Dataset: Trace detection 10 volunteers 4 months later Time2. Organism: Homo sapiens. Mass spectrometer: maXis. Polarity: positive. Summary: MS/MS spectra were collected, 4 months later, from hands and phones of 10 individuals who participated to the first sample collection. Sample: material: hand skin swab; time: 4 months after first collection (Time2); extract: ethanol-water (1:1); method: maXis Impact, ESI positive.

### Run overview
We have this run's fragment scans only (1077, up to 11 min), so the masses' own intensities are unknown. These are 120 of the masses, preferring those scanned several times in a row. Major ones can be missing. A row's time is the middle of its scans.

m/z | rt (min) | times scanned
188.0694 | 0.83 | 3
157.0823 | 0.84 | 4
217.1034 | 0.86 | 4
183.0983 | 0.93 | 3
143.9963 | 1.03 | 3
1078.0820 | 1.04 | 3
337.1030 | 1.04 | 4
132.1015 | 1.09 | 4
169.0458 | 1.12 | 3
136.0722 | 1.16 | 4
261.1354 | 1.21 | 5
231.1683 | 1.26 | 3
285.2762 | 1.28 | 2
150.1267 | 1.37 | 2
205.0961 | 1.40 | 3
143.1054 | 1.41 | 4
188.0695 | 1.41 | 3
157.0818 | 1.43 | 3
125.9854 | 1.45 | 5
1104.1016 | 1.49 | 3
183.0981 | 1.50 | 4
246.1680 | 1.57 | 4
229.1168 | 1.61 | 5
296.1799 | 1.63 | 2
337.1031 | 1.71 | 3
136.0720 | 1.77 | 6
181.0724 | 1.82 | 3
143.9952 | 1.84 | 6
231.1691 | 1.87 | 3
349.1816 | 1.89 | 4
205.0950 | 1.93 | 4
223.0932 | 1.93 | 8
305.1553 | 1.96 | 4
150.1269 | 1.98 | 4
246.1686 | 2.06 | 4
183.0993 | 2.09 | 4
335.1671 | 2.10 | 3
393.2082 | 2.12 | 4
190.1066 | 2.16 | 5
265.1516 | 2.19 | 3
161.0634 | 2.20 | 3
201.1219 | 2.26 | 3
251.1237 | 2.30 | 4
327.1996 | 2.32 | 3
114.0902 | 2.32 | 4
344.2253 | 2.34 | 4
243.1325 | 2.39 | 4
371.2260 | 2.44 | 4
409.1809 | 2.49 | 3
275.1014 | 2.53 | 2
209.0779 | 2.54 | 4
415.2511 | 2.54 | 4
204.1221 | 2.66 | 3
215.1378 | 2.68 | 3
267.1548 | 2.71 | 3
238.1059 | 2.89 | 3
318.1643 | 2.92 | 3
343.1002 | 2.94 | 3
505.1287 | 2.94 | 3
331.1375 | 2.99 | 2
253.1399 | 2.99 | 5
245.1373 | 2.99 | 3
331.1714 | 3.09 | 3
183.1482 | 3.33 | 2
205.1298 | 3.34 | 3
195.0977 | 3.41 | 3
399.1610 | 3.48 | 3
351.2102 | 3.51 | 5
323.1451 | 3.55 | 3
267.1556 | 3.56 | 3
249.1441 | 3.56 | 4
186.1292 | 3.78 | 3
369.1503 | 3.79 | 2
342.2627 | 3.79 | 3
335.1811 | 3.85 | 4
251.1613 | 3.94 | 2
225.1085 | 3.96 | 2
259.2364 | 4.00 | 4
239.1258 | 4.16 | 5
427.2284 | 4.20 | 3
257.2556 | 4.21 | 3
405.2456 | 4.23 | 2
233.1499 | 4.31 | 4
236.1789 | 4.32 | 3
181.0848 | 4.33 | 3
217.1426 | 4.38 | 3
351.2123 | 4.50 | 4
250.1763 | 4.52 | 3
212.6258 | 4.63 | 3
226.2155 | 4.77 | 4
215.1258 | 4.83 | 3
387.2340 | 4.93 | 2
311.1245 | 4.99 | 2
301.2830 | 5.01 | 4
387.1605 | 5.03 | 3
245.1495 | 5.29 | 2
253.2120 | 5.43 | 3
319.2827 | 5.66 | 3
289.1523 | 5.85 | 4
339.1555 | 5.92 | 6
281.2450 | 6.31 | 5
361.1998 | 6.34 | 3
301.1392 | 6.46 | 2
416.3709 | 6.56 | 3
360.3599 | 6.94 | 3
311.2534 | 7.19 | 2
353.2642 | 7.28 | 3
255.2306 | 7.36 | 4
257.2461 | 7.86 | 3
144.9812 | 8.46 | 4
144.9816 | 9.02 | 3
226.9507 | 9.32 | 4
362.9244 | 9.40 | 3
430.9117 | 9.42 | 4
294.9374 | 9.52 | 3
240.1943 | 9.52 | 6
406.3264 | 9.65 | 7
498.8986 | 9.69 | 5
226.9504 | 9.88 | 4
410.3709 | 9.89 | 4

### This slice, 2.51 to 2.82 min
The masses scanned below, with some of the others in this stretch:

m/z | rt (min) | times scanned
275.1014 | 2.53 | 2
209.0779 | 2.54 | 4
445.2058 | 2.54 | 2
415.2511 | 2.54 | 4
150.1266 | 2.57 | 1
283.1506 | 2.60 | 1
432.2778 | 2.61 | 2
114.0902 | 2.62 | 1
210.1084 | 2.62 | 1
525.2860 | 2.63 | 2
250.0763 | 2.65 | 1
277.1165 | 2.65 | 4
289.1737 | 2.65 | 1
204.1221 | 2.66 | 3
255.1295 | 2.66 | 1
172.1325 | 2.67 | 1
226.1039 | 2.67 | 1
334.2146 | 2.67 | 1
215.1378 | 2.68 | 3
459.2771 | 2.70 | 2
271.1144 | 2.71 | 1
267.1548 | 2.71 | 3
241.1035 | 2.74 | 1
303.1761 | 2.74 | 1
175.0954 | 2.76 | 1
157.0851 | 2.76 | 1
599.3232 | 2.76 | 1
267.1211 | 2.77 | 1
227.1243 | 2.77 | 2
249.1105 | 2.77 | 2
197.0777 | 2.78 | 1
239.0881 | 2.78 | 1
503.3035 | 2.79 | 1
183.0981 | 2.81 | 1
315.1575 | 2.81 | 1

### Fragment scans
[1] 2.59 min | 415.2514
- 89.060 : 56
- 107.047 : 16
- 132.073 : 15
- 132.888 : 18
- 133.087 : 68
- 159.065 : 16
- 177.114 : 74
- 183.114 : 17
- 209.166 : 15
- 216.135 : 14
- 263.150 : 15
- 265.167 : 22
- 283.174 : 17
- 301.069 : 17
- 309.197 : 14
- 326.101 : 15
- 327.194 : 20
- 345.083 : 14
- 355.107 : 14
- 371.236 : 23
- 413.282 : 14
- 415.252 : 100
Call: [M+H]+ of C18H38O10, probably Nonaethylene glycol, OCCOCCOCCOCCOCCOCCOCCOCCOCCO. Some main peaks are unassigned, so the spectrum may be mixed.

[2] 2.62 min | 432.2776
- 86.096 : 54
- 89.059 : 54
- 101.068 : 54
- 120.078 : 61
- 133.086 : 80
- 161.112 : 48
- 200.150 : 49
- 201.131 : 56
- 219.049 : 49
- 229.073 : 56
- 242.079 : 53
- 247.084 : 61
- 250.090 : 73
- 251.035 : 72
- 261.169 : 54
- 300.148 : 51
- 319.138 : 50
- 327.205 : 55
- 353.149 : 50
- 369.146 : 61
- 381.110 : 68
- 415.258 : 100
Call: Comes out with scan 1, and the two masses fit one molecule, C18H38O10, as [M+H]+ there and [M+NH4]+ here. So this ion is probably C18H42NO10+.

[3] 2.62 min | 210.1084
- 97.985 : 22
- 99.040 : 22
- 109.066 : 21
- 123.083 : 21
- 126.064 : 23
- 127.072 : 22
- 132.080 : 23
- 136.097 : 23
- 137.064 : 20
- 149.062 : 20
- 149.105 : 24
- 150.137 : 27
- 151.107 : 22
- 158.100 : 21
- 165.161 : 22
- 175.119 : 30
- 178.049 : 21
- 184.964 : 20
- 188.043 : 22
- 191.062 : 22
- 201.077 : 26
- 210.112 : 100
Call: Best ion formula, uncertain: C9H17NNaO3+. This ion alone may not settle the call. Some main peaks are unassigned, so the spectrum may be mixed.

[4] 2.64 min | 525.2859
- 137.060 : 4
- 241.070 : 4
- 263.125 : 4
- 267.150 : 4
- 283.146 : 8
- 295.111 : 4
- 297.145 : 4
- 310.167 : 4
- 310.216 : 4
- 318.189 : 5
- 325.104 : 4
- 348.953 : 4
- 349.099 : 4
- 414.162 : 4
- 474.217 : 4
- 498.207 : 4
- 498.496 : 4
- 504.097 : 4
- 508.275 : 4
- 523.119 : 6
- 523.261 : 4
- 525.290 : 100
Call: Best ion formula, uncertain: C22H46NaO12+. This ion alone may not settle the call.

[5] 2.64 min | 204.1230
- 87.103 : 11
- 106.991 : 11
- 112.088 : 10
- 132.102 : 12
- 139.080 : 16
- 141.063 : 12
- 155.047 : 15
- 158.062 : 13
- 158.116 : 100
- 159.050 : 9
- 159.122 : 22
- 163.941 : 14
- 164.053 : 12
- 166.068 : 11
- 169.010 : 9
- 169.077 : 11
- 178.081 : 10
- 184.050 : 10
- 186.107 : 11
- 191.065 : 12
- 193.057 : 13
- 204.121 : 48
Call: Ion formula C9H18NO4+; adduct and structure open.

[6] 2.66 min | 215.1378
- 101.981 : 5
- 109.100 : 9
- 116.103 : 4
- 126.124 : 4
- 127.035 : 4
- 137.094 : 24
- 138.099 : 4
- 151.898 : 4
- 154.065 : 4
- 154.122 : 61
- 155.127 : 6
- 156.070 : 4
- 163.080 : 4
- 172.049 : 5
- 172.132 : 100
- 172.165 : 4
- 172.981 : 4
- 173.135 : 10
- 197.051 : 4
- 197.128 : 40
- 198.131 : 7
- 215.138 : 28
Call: C10H19N2O3+; most likely C10H18N2O3 as [M+H]+. No structure assigned. Estimated probability 0.96.
Possible structures for C10H18N2O3 [M+H]+ (probability):
0.38 Dethiobiotin, CC1NC(=O)NC1CCCCCC(=O)O
0.16 2-[1-[(carbamoylamino)methyl]cyclohexyl]acetic acid, NC(=O)NCC1(CC(=O)O)CCCCC1
0.46 other
Assigned peaks:
m/z 215.138 C10H19N2O3+ precursor
m/z 197.128 C10H17N2O2+ (H2O lost)
m/z 172.132 C9H18NO2+ (HNCO lost)
m/z 154.122 C9H16NO+ (CH3NO2 lost)
m/z 137.094 C9H13O+ (CH6N2O2 lost)
m/z 109.100 C8H13+

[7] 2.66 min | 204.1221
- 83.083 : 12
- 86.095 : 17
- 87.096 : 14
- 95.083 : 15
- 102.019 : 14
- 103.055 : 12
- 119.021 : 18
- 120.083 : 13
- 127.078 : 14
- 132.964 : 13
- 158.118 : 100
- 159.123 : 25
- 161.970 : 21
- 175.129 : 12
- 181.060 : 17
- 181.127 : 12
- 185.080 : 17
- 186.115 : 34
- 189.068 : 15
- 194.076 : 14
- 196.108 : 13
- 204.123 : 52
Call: Best ion formula, uncertain: C9H18NO4+. Some main peaks are unassigned, so the spectrum may be mixed.

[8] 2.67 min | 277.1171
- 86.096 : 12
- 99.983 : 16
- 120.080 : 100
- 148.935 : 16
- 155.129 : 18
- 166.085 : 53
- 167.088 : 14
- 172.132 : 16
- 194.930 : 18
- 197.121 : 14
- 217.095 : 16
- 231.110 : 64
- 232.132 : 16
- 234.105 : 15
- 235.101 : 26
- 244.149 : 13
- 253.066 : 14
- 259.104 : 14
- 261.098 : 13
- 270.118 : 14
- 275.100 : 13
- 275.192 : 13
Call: Best ion formula, uncertain: C14H17N2O4+.

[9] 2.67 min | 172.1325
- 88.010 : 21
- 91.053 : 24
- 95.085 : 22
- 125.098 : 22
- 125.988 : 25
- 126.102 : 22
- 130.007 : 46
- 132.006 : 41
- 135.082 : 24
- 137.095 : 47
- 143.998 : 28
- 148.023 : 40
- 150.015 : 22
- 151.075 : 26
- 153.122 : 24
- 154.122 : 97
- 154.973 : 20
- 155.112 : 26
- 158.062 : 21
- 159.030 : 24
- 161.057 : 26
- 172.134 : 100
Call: Ion formula C9H18NO2+; adduct and structure open. Possibly formed in the source. Some main peaks are unassigned, so the spectrum may be mixed.

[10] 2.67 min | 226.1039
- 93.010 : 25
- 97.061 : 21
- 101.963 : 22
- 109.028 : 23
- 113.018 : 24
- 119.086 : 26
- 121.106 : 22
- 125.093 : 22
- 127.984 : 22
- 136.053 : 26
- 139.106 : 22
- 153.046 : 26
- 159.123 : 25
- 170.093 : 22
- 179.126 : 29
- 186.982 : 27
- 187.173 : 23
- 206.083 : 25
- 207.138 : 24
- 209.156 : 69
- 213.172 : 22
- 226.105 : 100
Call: Best ion formula, uncertain: C9H17NNaO4+. This ion alone may not settle the call. Some main peaks are unassigned, so the spectrum may be mixed.

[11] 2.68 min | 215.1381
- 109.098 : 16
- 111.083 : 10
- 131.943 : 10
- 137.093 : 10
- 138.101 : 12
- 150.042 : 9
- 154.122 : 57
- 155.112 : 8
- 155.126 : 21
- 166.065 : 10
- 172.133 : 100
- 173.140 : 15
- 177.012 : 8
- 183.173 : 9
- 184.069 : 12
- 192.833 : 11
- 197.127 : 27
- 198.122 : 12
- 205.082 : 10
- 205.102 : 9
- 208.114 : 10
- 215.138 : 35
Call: Best ion formula, uncertain: C10H19N2O3+. Estimated probability 0.69.
Possible structures for C10H18N2O3 [M+H]+ (probability):
0.13 Dethiobiotin, CC1NC(=O)NC1CCCCCC(=O)O
0.87 other
Assigned peaks:
m/z 215.138 C10H19N2O3+ precursor
m/z 197.127 C10H17N2O2+ (H2O lost)
m/z 172.133 C9H18NO2+ (HNCO lost)
m/z 154.122 C9H16NO+ (CH3NO2 lost)
m/z 137.093 C4H13N2O3+ (C6H6 lost)

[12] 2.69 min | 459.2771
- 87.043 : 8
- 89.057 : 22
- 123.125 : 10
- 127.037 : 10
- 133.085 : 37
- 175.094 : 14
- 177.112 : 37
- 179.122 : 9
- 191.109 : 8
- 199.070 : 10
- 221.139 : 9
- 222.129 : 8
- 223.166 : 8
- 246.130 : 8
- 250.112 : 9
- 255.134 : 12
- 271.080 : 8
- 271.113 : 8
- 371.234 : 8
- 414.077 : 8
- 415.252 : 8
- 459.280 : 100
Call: [M+H]+ of C20H42O11, probably decaethylene glycol, OCCOCCOCCOCCOCCOCCOCCOCCOCCOCCO.

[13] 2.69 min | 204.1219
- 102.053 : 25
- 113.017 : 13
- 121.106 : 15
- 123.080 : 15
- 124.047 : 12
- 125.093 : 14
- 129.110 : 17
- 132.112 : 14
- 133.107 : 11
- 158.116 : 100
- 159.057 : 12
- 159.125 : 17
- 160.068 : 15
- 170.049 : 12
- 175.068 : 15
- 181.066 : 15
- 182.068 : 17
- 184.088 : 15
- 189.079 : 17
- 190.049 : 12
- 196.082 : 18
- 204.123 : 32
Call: Best ion formula, uncertain: C9H18NO4+. Some main peaks are unassigned, so the spectrum may be mixed.

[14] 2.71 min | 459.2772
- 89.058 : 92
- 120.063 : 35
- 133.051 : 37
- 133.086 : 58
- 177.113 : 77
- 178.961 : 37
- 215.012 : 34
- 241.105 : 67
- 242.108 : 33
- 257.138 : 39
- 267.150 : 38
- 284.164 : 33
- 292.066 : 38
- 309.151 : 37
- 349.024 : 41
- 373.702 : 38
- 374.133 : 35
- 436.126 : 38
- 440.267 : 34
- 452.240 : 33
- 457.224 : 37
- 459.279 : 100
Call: Best ion formula, uncertain: C20H43O11+. This scan alone may not settle the call.

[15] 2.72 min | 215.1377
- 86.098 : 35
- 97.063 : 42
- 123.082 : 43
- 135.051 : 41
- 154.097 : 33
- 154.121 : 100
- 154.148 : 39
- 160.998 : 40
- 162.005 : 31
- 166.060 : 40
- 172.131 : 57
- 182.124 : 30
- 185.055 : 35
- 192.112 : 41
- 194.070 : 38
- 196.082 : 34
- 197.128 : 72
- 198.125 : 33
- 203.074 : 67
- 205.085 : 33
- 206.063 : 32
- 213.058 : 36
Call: Ion formula C10H19N2O3+; adduct and structure open. This scan alone may not settle the call. Some main peaks are unassigned, so the spectrum may be mixed.

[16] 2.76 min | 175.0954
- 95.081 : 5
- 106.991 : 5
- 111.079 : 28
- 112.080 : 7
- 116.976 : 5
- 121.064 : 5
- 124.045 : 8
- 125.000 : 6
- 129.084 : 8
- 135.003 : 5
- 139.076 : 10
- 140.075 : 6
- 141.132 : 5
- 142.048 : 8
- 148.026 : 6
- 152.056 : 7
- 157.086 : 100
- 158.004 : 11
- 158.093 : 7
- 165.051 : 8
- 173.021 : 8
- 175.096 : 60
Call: C8H15O4+; most likely C8H14O4 as [M+H]+. No structure assigned. Estimated probability 0.82.
Possible structures for C8H14O4 [M+H]+ (probability):
0.10 Suberic acid, O=C(O)CCCCCCC(=O)O
0.04 1,5-dihydroxy-3-(hydroxymethyl)hept-2-en-4-one, CCC(O)C(=O)C(=CCO)CO
0.86 other
Assigned peaks:
m/z 175.096 C8H15O4+ precursor
m/z 157.086 C8H13O3+ (H2O lost)
m/z 139.076 C8H11O2+ (2 H2O lost)
m/z 121.064 C8H9O+ (3 H2O lost)
m/z 111.079 C7H11O+ (CH2O2 + H2O lost)

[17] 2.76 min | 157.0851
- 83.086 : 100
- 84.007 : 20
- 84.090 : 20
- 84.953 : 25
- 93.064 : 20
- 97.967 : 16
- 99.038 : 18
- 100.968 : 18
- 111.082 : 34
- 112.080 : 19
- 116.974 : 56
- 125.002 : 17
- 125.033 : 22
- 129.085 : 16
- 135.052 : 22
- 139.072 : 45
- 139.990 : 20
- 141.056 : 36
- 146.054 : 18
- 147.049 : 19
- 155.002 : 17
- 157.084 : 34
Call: Best ion formula, uncertain: C8H13O3+. Some main peaks are unassigned, so the spectrum may be mixed.

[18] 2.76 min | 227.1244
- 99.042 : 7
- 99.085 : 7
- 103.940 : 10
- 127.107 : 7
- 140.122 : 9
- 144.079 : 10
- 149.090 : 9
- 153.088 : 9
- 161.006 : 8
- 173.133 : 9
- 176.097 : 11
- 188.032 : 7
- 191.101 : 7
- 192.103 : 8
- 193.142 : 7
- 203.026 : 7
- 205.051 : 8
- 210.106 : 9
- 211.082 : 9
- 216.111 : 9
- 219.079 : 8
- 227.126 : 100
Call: Ion formula C10H20NaO4+; adduct and structure open. This ion alone may not settle the call.

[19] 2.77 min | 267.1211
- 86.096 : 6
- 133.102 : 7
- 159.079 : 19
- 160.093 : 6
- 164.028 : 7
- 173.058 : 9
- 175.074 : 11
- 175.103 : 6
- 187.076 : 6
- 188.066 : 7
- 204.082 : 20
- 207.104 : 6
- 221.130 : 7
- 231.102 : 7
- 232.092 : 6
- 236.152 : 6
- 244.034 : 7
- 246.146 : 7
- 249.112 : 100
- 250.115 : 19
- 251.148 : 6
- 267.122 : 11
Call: Best ion formula, uncertain: C14H19O5+. This ion alone may not settle the call. Estimated probability 0.57.
Assigned peaks:
m/z 267.122 C14H19O5+ precursor
m/z 249.112 C14H17O4+ (H2O lost)
m/z 231.102 C14H15O3+ (2 H2O lost)
m/z 187.076 C12H11O2+
m/z 175.074 C11H11O2+ (C3H8O3 lost)
m/z 173.058 C11H9O2+
m/z 159.079 C11H11O+
m/z 133.102 C10H13+

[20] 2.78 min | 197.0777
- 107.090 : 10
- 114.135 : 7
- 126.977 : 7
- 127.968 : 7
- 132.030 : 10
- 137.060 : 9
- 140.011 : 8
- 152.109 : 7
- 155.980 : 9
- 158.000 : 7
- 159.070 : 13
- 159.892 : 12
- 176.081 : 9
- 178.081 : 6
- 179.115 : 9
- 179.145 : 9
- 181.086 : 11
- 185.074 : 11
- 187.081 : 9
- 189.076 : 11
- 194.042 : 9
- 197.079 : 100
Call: Comes out with scan 16, and together they fit one molecule, C8H14O4, as [M+H]+ there and [M+Na]+ here. Without that clue: Best ion formula, uncertain: C10H13O4+. This scan alone may not settle the call.

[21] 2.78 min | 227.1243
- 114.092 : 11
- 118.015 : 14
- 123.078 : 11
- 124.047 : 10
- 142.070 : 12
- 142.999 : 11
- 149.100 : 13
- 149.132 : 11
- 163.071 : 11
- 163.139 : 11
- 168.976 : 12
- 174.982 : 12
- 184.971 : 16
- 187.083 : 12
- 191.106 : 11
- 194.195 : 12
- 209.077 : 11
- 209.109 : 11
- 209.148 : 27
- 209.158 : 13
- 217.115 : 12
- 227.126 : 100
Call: Ion formula C10H20NaO4+; adduct and structure open. This ion alone may not settle the call. Some main peaks are unassigned, so the spectrum may be mixed.

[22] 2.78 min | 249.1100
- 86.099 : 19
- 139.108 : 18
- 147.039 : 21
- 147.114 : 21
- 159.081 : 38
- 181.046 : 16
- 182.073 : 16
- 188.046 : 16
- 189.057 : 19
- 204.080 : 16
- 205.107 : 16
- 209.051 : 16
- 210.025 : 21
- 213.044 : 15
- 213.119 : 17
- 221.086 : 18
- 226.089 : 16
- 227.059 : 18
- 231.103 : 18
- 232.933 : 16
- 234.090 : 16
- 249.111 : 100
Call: Best ion formula, uncertain: C14H17O4+. This scan alone may not settle the call. Some main peaks are unassigned, so the spectrum may be mixed.

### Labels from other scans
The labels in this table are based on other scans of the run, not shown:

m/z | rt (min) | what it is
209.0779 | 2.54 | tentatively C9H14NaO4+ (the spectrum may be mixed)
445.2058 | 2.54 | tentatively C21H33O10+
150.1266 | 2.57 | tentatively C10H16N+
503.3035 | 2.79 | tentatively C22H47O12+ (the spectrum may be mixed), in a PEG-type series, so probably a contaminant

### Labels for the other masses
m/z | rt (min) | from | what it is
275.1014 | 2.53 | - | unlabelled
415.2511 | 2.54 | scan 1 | likely Nonaethylene glycol, C18H38O10 [M+H]+ (the spectrum may be mixed), usually a lab contaminant
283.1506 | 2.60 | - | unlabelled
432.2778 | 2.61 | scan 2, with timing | probably [M+NH4]+ of the molecule that gives 415.2511 (likely Nonaethylene glycol), usually a lab contaminant
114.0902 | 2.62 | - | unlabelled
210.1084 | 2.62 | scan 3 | tentatively C9H17NNaO3+ (the spectrum may be mixed)
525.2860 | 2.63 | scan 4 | tentatively C22H46NaO12+, in a PEG-type series, so probably a contaminant
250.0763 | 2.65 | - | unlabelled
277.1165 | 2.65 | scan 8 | tentatively C14H17N2O4+
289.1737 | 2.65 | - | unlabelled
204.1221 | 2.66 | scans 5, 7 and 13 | probably C9H18NO4+
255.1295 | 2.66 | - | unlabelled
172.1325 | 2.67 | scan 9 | probably C9H18NO2+ (the spectrum may be mixed)
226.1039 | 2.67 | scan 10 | tentatively C9H17NNaO4+ (the spectrum may be mixed)
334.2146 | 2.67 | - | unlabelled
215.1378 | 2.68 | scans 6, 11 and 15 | probably C10H18N2O3 [M+H]+
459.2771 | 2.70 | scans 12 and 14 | likely decaethylene glycol, C20H42O11 [M+H]+, usually a lab contaminant
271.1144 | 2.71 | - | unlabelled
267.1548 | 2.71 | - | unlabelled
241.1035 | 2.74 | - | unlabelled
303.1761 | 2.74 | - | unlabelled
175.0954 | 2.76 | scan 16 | probably C8H14O4 [M+H]+
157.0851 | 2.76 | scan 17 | tentatively C8H13O3+ (the spectrum may be mixed)
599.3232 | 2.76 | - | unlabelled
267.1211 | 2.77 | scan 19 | tentatively C14H19O5+
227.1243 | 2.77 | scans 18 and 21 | probably C10H20NaO4+
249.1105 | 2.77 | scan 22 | tentatively C14H17O4+ (the spectrum may be mixed)
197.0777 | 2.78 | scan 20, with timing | tentatively C10H13O4+, though it may just be [M+Na]+ of the molecule that gives 175.0954 (C8H14O4)
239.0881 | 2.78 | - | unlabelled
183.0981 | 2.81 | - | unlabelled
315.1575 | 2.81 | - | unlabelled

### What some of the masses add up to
- At 2.54 min, 2 masses probably come from one molecule, likely Nonaethylene glycol (C18H38O10), usually a lab contaminant: 415.2511 [M+H]+ and 432.2778 [M+NH4]+.